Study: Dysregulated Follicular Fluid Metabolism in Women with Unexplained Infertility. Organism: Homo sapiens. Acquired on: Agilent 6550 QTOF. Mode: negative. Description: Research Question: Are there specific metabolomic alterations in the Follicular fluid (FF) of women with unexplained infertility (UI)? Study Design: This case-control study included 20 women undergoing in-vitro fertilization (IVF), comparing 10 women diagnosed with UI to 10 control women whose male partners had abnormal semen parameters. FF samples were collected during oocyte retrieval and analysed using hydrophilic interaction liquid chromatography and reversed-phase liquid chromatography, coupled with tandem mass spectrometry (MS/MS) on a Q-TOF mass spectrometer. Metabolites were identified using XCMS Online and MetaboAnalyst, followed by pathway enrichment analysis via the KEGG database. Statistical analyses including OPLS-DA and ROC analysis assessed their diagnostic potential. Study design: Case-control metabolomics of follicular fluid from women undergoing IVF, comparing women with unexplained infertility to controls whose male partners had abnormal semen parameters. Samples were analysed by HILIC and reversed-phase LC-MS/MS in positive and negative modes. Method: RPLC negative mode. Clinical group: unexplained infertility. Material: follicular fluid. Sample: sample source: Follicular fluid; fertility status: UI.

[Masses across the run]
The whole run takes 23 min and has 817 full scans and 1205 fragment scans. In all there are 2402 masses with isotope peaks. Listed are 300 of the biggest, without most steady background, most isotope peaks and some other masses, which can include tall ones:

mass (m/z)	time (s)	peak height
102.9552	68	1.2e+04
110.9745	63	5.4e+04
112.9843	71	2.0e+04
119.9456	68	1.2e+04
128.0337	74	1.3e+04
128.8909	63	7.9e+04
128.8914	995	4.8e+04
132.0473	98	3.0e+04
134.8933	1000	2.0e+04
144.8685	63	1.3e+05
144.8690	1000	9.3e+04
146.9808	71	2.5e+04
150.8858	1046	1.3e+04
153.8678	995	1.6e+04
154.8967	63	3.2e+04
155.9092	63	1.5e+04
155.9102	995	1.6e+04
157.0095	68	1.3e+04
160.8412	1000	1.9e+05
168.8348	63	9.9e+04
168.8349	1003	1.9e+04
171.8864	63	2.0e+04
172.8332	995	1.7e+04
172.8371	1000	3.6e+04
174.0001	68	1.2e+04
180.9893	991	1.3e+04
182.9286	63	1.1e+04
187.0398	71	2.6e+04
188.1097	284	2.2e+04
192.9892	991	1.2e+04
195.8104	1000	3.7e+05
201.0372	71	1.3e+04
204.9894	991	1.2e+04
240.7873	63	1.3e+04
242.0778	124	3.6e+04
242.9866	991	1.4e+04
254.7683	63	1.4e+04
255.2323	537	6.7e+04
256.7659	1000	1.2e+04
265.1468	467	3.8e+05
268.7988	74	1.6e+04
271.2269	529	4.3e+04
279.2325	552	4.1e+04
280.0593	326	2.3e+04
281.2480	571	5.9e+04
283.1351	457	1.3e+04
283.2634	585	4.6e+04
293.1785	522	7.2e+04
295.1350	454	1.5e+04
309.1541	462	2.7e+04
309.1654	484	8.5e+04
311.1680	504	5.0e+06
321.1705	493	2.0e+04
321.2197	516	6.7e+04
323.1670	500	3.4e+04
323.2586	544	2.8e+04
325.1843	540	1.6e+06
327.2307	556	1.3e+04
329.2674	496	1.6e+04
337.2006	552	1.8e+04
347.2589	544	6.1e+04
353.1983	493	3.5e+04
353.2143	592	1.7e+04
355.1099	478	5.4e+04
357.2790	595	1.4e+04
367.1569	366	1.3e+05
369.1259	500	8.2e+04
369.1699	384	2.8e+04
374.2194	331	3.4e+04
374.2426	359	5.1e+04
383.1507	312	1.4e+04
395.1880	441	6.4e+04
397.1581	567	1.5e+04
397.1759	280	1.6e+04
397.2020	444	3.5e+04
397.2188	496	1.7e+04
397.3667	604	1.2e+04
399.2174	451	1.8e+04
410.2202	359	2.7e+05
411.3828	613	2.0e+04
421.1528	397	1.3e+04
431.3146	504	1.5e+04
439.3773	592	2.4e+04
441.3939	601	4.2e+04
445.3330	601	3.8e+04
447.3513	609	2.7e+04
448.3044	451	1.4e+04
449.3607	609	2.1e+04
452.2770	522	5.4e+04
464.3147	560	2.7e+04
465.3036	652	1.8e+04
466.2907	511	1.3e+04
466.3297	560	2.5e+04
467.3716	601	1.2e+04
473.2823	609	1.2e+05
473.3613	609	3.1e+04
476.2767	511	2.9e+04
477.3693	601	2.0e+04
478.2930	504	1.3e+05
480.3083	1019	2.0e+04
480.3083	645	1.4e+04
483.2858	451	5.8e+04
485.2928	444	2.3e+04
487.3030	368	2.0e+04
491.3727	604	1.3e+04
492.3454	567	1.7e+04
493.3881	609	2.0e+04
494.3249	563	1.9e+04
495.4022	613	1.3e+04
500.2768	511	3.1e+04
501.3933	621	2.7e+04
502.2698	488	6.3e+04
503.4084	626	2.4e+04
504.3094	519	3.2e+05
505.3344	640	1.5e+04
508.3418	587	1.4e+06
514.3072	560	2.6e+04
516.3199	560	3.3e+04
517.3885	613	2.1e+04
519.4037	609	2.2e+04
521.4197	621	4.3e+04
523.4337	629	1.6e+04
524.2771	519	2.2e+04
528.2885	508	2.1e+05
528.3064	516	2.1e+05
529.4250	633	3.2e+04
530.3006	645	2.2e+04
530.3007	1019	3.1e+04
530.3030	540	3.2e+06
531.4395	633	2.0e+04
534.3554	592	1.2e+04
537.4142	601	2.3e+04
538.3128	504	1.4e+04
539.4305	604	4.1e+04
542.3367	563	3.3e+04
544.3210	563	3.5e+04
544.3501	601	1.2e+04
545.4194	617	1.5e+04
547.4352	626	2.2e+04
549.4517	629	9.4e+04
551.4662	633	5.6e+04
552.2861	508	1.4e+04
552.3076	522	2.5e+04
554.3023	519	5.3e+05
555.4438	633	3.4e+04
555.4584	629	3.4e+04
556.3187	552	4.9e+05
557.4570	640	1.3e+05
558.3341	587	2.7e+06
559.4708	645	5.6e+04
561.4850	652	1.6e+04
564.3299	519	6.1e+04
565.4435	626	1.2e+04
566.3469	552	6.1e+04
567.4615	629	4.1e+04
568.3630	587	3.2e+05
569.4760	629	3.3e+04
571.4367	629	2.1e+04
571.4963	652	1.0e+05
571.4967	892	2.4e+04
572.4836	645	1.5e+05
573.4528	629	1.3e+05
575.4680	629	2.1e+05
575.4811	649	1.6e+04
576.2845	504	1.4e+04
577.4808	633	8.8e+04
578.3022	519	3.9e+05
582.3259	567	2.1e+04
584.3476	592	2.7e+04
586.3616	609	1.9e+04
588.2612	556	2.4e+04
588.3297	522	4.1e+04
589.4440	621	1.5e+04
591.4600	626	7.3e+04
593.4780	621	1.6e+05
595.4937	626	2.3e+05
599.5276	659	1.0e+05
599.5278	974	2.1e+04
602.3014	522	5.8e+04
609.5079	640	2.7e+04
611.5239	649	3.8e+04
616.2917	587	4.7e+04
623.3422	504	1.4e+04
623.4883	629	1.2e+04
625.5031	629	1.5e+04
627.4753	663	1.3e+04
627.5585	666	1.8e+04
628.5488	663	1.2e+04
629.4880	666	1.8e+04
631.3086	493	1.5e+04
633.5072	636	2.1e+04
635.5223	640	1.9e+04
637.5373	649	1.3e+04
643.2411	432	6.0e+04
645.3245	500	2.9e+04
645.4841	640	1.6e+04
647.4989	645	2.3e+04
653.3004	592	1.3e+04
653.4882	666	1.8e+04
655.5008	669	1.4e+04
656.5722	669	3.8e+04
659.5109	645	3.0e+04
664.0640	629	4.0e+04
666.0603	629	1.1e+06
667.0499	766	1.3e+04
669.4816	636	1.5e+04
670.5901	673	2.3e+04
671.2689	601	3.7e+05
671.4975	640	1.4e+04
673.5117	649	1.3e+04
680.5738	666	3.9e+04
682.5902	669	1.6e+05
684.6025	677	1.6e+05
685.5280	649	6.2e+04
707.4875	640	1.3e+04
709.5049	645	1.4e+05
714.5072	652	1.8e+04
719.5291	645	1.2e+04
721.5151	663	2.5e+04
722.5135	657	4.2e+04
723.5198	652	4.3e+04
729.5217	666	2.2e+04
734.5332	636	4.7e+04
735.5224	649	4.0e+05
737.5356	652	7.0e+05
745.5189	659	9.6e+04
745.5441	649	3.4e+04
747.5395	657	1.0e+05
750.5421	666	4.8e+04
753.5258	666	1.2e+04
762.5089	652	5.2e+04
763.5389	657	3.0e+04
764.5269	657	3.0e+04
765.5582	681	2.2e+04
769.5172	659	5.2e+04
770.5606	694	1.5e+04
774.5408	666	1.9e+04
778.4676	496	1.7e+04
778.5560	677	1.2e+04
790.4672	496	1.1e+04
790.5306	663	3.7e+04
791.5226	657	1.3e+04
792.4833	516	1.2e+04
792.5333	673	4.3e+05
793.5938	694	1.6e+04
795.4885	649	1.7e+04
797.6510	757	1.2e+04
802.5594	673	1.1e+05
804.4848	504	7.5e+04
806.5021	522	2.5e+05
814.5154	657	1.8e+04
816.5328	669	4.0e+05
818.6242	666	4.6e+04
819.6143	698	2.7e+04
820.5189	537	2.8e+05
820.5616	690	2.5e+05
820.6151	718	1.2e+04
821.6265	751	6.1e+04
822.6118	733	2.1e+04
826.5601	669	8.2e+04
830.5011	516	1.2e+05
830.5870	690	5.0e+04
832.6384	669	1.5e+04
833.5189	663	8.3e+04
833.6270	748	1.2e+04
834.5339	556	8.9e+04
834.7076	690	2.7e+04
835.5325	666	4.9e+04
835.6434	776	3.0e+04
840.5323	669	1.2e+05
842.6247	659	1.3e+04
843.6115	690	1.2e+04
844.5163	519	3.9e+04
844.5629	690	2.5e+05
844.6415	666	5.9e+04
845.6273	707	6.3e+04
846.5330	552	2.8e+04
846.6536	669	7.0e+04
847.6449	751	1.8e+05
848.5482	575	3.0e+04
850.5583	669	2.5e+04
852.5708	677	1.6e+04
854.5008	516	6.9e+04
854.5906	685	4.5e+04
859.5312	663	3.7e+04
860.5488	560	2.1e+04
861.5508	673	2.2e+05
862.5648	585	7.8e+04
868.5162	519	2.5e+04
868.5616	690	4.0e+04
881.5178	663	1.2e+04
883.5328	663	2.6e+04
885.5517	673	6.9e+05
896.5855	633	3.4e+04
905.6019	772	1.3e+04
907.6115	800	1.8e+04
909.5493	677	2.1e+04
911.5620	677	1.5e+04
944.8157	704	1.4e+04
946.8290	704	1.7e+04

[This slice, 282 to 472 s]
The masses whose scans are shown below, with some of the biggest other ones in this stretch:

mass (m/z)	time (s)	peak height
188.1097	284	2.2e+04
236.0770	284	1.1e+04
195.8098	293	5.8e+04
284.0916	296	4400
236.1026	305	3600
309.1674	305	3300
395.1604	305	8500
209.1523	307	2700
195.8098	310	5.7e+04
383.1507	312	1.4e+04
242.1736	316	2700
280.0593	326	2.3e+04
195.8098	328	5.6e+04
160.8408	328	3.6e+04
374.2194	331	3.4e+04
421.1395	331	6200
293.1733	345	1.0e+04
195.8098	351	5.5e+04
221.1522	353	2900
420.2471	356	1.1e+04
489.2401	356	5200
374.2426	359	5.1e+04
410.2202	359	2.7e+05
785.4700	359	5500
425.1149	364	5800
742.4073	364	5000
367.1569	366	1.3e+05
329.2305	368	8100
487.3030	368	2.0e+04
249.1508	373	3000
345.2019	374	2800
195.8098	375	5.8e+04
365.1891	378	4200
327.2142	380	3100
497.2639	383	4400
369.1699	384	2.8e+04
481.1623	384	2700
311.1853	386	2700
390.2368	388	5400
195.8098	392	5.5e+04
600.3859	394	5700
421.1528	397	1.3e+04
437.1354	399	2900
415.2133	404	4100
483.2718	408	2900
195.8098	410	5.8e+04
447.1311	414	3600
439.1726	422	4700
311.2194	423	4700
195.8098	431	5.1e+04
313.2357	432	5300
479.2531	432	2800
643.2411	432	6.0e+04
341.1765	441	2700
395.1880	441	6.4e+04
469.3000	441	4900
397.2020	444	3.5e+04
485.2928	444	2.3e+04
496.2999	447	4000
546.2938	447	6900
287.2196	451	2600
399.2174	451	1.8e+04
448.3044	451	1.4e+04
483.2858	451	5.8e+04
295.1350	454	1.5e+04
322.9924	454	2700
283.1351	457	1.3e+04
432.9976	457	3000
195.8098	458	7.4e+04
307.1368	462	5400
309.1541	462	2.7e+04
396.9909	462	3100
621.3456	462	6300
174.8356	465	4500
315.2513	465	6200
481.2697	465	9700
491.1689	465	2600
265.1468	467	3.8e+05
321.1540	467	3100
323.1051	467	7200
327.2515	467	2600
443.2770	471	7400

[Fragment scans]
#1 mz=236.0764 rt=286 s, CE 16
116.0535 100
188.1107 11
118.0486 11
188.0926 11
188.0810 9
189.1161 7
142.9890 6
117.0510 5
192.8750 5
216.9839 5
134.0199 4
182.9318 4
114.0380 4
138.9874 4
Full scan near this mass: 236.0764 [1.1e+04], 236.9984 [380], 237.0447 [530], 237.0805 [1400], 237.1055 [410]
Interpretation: Ranked ion formulas (unconfirmed): C9H18NO2S2-, score 0.15. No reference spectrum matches.

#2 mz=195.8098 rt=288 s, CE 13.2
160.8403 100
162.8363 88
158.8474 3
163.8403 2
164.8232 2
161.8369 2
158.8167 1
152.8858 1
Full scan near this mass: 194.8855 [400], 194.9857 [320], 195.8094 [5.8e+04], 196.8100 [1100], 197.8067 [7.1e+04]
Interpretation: Reads as inorganic or metal-containing ion.

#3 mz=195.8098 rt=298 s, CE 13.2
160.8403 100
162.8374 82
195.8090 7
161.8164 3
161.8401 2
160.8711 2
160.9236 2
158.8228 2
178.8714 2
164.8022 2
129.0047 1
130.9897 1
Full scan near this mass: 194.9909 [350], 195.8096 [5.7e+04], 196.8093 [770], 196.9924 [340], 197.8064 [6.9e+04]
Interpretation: Reads as inorganic or metal-containing ion.

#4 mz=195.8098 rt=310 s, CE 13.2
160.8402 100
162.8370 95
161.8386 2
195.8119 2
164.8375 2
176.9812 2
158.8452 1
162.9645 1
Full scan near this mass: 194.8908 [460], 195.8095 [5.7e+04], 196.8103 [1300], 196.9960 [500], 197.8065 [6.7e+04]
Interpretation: Reads as inorganic or metal-containing ion.

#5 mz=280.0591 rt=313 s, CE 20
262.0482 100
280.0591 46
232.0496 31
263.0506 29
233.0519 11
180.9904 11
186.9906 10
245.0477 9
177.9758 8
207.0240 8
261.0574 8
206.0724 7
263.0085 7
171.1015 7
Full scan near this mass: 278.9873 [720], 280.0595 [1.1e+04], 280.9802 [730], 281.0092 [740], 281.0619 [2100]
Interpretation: Mass differences fit H2O to 262.0482. Ranked ion formulas (unconfirmed): C8H14N3O6S-, score 0.21. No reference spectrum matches.

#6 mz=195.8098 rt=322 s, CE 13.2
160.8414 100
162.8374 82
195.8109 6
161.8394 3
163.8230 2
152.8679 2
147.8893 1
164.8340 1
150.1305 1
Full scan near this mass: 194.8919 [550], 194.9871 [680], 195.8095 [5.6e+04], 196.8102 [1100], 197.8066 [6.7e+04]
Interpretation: Reads as inorganic or metal-containing ion.

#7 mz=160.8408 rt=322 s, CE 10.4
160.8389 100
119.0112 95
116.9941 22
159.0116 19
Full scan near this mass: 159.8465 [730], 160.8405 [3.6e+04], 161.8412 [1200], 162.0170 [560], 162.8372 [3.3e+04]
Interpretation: Reads as inorganic or metal-containing ion. This scan alone may not settle the call.

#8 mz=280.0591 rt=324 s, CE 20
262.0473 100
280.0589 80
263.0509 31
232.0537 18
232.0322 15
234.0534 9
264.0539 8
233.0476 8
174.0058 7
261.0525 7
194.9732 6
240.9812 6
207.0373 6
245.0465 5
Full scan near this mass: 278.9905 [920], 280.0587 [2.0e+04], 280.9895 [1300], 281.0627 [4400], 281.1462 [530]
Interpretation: Tentative composition C16H10NO4-.
Fragment ions:
280.0589 = C16H10NO4- precursor
234.0534 = C15H8NO2- loss of CH2O2

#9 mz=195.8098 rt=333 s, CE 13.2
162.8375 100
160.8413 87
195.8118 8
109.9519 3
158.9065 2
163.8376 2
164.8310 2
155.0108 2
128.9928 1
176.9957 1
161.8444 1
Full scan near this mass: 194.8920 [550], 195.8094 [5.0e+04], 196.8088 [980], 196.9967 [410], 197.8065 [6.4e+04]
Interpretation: Reads as inorganic or metal-containing ion.

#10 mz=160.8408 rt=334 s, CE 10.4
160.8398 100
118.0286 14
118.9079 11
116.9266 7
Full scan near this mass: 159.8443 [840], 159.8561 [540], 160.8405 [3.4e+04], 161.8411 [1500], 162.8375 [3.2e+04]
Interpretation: Reads as inorganic or metal-containing ion.

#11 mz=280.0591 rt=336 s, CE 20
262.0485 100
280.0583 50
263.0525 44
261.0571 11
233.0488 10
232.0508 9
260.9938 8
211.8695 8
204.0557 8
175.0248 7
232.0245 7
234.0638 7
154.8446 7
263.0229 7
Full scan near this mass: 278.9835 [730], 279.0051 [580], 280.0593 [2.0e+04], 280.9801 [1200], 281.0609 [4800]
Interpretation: Tentative composition C16H10NO4-.

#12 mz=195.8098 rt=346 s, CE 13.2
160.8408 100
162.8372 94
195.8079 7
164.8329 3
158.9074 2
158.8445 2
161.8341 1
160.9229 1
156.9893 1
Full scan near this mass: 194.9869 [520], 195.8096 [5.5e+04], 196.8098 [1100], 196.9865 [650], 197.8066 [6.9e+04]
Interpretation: Reads as inorganic or metal-containing ion.

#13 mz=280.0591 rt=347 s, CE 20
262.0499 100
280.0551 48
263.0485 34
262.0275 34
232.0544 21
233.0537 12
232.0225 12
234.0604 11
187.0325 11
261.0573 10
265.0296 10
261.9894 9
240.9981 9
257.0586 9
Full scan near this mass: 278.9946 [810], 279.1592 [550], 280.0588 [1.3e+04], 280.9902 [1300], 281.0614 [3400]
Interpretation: Tentative composition C16H10NO4-.

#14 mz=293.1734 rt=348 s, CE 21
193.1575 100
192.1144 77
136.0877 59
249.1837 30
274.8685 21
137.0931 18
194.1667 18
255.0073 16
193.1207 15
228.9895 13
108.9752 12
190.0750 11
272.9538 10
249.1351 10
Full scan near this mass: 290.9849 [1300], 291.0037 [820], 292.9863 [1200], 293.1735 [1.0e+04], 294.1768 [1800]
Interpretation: The ion is C17H25O4-.
Fragment ions:
249.1837 = C16H25O2- loss of CO2
193.1575 = C13H21O-
192.1144 = C12H16O2-•
136.0877 = C9H12O-•

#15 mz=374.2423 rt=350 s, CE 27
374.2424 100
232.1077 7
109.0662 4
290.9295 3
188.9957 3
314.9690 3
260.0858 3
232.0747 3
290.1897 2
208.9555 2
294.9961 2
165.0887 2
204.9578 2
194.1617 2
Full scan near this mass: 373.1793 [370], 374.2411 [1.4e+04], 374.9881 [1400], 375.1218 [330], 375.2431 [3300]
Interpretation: Tentative composition C21H32N3O3-. Another ion of the same compound would help confirm this.

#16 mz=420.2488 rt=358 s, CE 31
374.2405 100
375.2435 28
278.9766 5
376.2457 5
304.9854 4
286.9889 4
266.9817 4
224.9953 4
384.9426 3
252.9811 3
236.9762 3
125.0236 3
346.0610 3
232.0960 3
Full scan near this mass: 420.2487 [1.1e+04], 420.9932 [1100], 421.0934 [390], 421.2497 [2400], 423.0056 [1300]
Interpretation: Appears at about the same time as scan 15, and the two masses fit one molecule, C21H33N3O3, as [M-H]- there and [M+HCOO]- here. That would make the ion C22H34N3O5-.
Fragment ions:
374.2405 = C21H32N3O3- loss of CH2O2

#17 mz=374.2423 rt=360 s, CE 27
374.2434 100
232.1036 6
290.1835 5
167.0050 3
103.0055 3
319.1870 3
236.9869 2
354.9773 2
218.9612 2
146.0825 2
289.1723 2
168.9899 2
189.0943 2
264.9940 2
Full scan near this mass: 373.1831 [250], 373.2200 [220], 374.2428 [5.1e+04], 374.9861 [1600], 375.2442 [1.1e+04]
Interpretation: Tentative composition C21H32N3O3-. Another ion of the same compound would help confirm this.

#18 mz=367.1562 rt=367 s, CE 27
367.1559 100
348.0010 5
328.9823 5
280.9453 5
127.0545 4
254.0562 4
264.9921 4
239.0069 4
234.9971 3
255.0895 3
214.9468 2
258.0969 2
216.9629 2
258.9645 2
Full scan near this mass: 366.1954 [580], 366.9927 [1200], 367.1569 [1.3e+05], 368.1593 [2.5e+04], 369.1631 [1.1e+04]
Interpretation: Tentative composition C19H27O5S-. This scan alone may not settle the call.

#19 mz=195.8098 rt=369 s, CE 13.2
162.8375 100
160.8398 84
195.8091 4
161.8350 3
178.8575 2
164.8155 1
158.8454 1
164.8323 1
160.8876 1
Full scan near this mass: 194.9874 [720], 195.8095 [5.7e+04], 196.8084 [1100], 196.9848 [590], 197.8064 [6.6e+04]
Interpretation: Reads as inorganic or metal-containing ion.

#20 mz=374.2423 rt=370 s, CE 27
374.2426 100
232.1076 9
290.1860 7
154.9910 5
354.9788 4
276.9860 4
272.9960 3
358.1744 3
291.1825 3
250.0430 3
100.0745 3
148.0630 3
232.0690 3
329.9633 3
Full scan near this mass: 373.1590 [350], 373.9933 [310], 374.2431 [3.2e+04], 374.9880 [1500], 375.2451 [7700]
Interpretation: Tentative composition C21H32N3O3-. Another ion of the same compound would help confirm this.

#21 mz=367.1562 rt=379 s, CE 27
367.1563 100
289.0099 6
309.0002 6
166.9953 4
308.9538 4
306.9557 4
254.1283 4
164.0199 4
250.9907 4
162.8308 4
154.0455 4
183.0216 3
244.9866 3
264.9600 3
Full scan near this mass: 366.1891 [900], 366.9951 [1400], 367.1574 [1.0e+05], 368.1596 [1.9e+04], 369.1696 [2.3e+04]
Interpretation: Tentative composition C19H27O5S-. This scan alone may not settle the call.

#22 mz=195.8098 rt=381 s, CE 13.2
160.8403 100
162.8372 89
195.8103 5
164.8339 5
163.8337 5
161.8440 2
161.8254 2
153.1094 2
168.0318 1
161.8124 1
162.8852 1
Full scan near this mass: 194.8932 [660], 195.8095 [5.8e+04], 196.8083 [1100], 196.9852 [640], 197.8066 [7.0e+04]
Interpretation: Reads as inorganic or metal-containing ion.

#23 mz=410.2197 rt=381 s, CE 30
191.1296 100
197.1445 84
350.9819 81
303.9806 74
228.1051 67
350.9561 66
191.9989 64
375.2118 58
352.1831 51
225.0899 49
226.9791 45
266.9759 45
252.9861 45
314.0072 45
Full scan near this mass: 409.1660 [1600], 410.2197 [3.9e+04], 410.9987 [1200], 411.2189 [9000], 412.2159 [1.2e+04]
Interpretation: This mass peaks at the same time as that of scan 15, and together they fit one molecule, C21H33N3O3, as [M-H]- there and [M+Cl]- here. Going by this scan only: No formula scored well. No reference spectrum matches.

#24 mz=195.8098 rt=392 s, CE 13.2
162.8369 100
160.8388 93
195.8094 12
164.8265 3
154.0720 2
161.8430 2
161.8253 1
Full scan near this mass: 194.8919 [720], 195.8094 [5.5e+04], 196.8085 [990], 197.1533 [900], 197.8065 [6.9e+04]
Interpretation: Reads as inorganic or metal-containing ion.

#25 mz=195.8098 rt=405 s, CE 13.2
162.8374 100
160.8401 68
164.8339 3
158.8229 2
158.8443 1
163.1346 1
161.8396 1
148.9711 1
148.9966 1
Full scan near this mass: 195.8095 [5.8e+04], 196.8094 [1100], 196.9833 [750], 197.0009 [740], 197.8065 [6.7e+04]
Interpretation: Reads as inorganic or metal-containing ion.

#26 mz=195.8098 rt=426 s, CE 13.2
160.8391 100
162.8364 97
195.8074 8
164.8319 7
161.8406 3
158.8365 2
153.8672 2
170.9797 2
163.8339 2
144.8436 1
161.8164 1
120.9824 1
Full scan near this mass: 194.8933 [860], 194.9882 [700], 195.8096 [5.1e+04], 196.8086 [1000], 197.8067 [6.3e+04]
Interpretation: Reads as inorganic or metal-containing ion.

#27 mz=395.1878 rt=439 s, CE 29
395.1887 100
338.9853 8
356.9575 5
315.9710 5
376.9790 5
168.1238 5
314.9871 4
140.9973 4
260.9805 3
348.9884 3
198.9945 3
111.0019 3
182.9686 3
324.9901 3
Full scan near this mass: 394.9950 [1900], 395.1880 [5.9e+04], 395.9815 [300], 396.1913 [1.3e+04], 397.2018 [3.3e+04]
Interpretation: No formula scored well. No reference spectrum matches.

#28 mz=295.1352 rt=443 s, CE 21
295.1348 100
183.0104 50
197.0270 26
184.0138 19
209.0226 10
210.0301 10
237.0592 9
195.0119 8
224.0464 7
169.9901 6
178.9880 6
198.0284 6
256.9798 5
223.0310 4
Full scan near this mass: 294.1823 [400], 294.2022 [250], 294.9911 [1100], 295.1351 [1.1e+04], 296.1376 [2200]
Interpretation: The ion is C16H23O3S-. This scan alone may not settle the call.

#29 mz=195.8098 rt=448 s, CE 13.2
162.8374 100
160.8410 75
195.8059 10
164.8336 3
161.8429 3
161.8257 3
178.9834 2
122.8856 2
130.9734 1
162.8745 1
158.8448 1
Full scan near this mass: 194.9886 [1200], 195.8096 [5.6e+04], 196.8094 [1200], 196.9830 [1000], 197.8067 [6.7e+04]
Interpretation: Reads as inorganic or metal-containing ion.

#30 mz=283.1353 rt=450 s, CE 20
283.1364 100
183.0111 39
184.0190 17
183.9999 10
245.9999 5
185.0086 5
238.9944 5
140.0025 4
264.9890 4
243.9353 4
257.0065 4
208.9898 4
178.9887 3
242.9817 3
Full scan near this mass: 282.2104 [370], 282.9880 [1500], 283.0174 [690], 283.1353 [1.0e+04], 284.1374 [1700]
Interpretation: Tentative composition C15H23O3S-.
Fragment ions:
283.1364 = C15H23O3S- precursor
184.0190 = C8H8O3S-•
183.0111 = C8H7O3S-

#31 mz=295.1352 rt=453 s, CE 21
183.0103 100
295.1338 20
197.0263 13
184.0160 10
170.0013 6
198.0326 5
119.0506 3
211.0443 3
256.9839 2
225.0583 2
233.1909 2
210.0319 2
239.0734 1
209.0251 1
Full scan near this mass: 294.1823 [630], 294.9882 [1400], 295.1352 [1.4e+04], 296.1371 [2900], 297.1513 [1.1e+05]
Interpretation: C16H23O3S-; most likely C16H24O3S as [M-H]-. No structure assigned. Likely class: Benzene and substituted derivatives.
Fragment ions:
295.1338 = C16H23O3S- precursor
197.0263 = C9H9O3S- loss of C7H14
183.0103 = C8H7O3S-

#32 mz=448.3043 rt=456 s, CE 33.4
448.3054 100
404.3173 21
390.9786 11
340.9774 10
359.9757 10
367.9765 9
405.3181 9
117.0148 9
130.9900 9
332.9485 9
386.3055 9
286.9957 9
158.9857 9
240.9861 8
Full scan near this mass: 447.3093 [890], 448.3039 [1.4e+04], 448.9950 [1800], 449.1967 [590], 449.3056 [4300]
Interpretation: Tentative composition C26H42NO5-.

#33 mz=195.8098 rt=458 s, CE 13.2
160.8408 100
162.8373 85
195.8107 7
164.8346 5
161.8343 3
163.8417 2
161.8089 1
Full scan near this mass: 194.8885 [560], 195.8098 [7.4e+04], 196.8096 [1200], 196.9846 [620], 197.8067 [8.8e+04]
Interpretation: Reads as inorganic or metal-containing ion.

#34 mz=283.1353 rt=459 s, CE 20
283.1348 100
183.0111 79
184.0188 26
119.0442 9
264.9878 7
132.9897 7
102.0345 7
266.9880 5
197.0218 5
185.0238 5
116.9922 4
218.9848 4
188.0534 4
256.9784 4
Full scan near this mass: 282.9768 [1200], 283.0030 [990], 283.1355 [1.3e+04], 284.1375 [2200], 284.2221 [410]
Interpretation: C15H23O3S-; most likely C15H24O3S as [M-H]-. No structure assigned. Likely class: Benzene and substituted derivatives.
Ranked candidates for C15H24O3S [M-H]-:
4-nonylbenzenesulfonic acid, CCCCCCCCCc1ccc(S(=O)(=O)O)cc1 (29%)
not listed (71%)
Fragment ions:
283.1348 = C15H23O3S- precursor
184.0188 = C8H8O3S-•
183.0111 = C8H7O3S-

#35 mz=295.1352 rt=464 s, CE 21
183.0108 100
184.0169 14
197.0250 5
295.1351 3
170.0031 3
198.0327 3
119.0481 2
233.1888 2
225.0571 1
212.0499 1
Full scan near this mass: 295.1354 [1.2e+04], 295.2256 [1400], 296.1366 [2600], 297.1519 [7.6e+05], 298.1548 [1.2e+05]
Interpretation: C16H23O3S-; most likely C16H24O3S as [M-H]-. No structure assigned. Likely class: Benzene and substituted derivatives.
Fragment ions:
295.1351 = C16H23O3S- precursor
197.0250 = C9H9O3S- loss of C7H14
183.0108 = C8H7O3S-

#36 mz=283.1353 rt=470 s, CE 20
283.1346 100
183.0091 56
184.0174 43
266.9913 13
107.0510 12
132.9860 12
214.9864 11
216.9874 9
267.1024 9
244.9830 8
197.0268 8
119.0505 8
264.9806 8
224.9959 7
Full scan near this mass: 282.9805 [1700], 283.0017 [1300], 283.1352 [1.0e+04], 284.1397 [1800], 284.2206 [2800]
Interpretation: Tentative composition C15H23O3S-.

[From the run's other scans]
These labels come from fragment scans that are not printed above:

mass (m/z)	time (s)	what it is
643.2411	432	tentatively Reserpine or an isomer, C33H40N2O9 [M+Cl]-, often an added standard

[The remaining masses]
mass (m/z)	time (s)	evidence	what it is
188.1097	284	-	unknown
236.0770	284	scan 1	unknown
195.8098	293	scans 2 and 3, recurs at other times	probably an inorganic or metal-containing ion (perhaps background, or a peak's tail)
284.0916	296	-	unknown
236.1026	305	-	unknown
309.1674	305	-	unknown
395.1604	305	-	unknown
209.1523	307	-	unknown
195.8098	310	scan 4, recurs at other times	probably an inorganic or metal-containing ion (perhaps background, or a peak's tail)
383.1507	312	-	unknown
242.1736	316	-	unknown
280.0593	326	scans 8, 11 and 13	tentatively C16H10NO4-
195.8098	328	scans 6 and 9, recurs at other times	probably an inorganic or metal-containing ion (perhaps background, or a peak's tail)
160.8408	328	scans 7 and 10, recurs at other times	probably an inorganic or metal-containing ion (perhaps background, or a peak's tail)
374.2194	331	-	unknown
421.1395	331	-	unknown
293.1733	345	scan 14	C17H25O4-
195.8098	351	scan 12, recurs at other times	probably an inorganic or metal-containing ion (perhaps background, or a peak's tail)
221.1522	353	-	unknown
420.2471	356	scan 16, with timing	probably [M+HCOO]- of the molecule that gives 374.2426 (tentatively C21H33N3O3)
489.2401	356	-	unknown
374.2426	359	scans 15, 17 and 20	tentatively C21H32N3O3-, which with 420.2471 and 410.2202 fits [M-H]- of C21H33N3O3
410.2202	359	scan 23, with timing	probably [M+Cl]- of the molecule that gives 374.2426 (tentatively C21H33N3O3)
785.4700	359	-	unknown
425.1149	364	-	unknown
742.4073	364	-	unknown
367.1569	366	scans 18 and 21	tentatively C19H27O5S-
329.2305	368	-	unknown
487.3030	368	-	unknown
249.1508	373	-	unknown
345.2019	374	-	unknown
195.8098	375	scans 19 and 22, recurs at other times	probably an inorganic or metal-containing ion (perhaps background, or a peak's tail)
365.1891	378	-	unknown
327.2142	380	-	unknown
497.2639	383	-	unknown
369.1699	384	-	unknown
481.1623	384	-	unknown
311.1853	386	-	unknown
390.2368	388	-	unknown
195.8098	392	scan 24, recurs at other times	probably an inorganic or metal-containing ion (perhaps background, or a peak's tail)
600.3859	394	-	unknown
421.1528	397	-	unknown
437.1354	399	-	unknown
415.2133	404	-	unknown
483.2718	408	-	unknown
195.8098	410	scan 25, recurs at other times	probably an inorganic or metal-containing ion (perhaps background, or a peak's tail)
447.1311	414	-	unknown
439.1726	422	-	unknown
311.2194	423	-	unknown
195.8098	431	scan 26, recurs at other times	probably an inorganic or metal-containing ion (perhaps background, or a peak's tail)
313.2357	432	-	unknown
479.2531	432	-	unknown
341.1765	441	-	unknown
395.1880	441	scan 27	unknown
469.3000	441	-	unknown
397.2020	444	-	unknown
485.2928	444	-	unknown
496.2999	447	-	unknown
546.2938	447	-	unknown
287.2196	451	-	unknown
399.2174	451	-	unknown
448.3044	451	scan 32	tentatively C26H42NO5-
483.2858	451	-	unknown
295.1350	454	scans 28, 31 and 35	probably C16H24O3S [M-H]-
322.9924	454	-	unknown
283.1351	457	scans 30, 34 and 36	probably C15H24O3S [M-H]-
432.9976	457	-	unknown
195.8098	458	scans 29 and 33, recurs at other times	probably an inorganic or metal-containing ion (perhaps background, or a peak's tail)
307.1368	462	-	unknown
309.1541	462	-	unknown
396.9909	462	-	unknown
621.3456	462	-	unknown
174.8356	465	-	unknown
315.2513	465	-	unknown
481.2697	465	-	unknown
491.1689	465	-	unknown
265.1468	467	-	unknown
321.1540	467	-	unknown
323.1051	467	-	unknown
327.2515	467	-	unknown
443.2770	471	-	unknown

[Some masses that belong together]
- At 359 s, 3 masses probably come from one molecule, C21H33N3O3: 374.2426 [M-H]-, 420.2471 [M+HCOO]- and 410.2202 [M+Cl]-.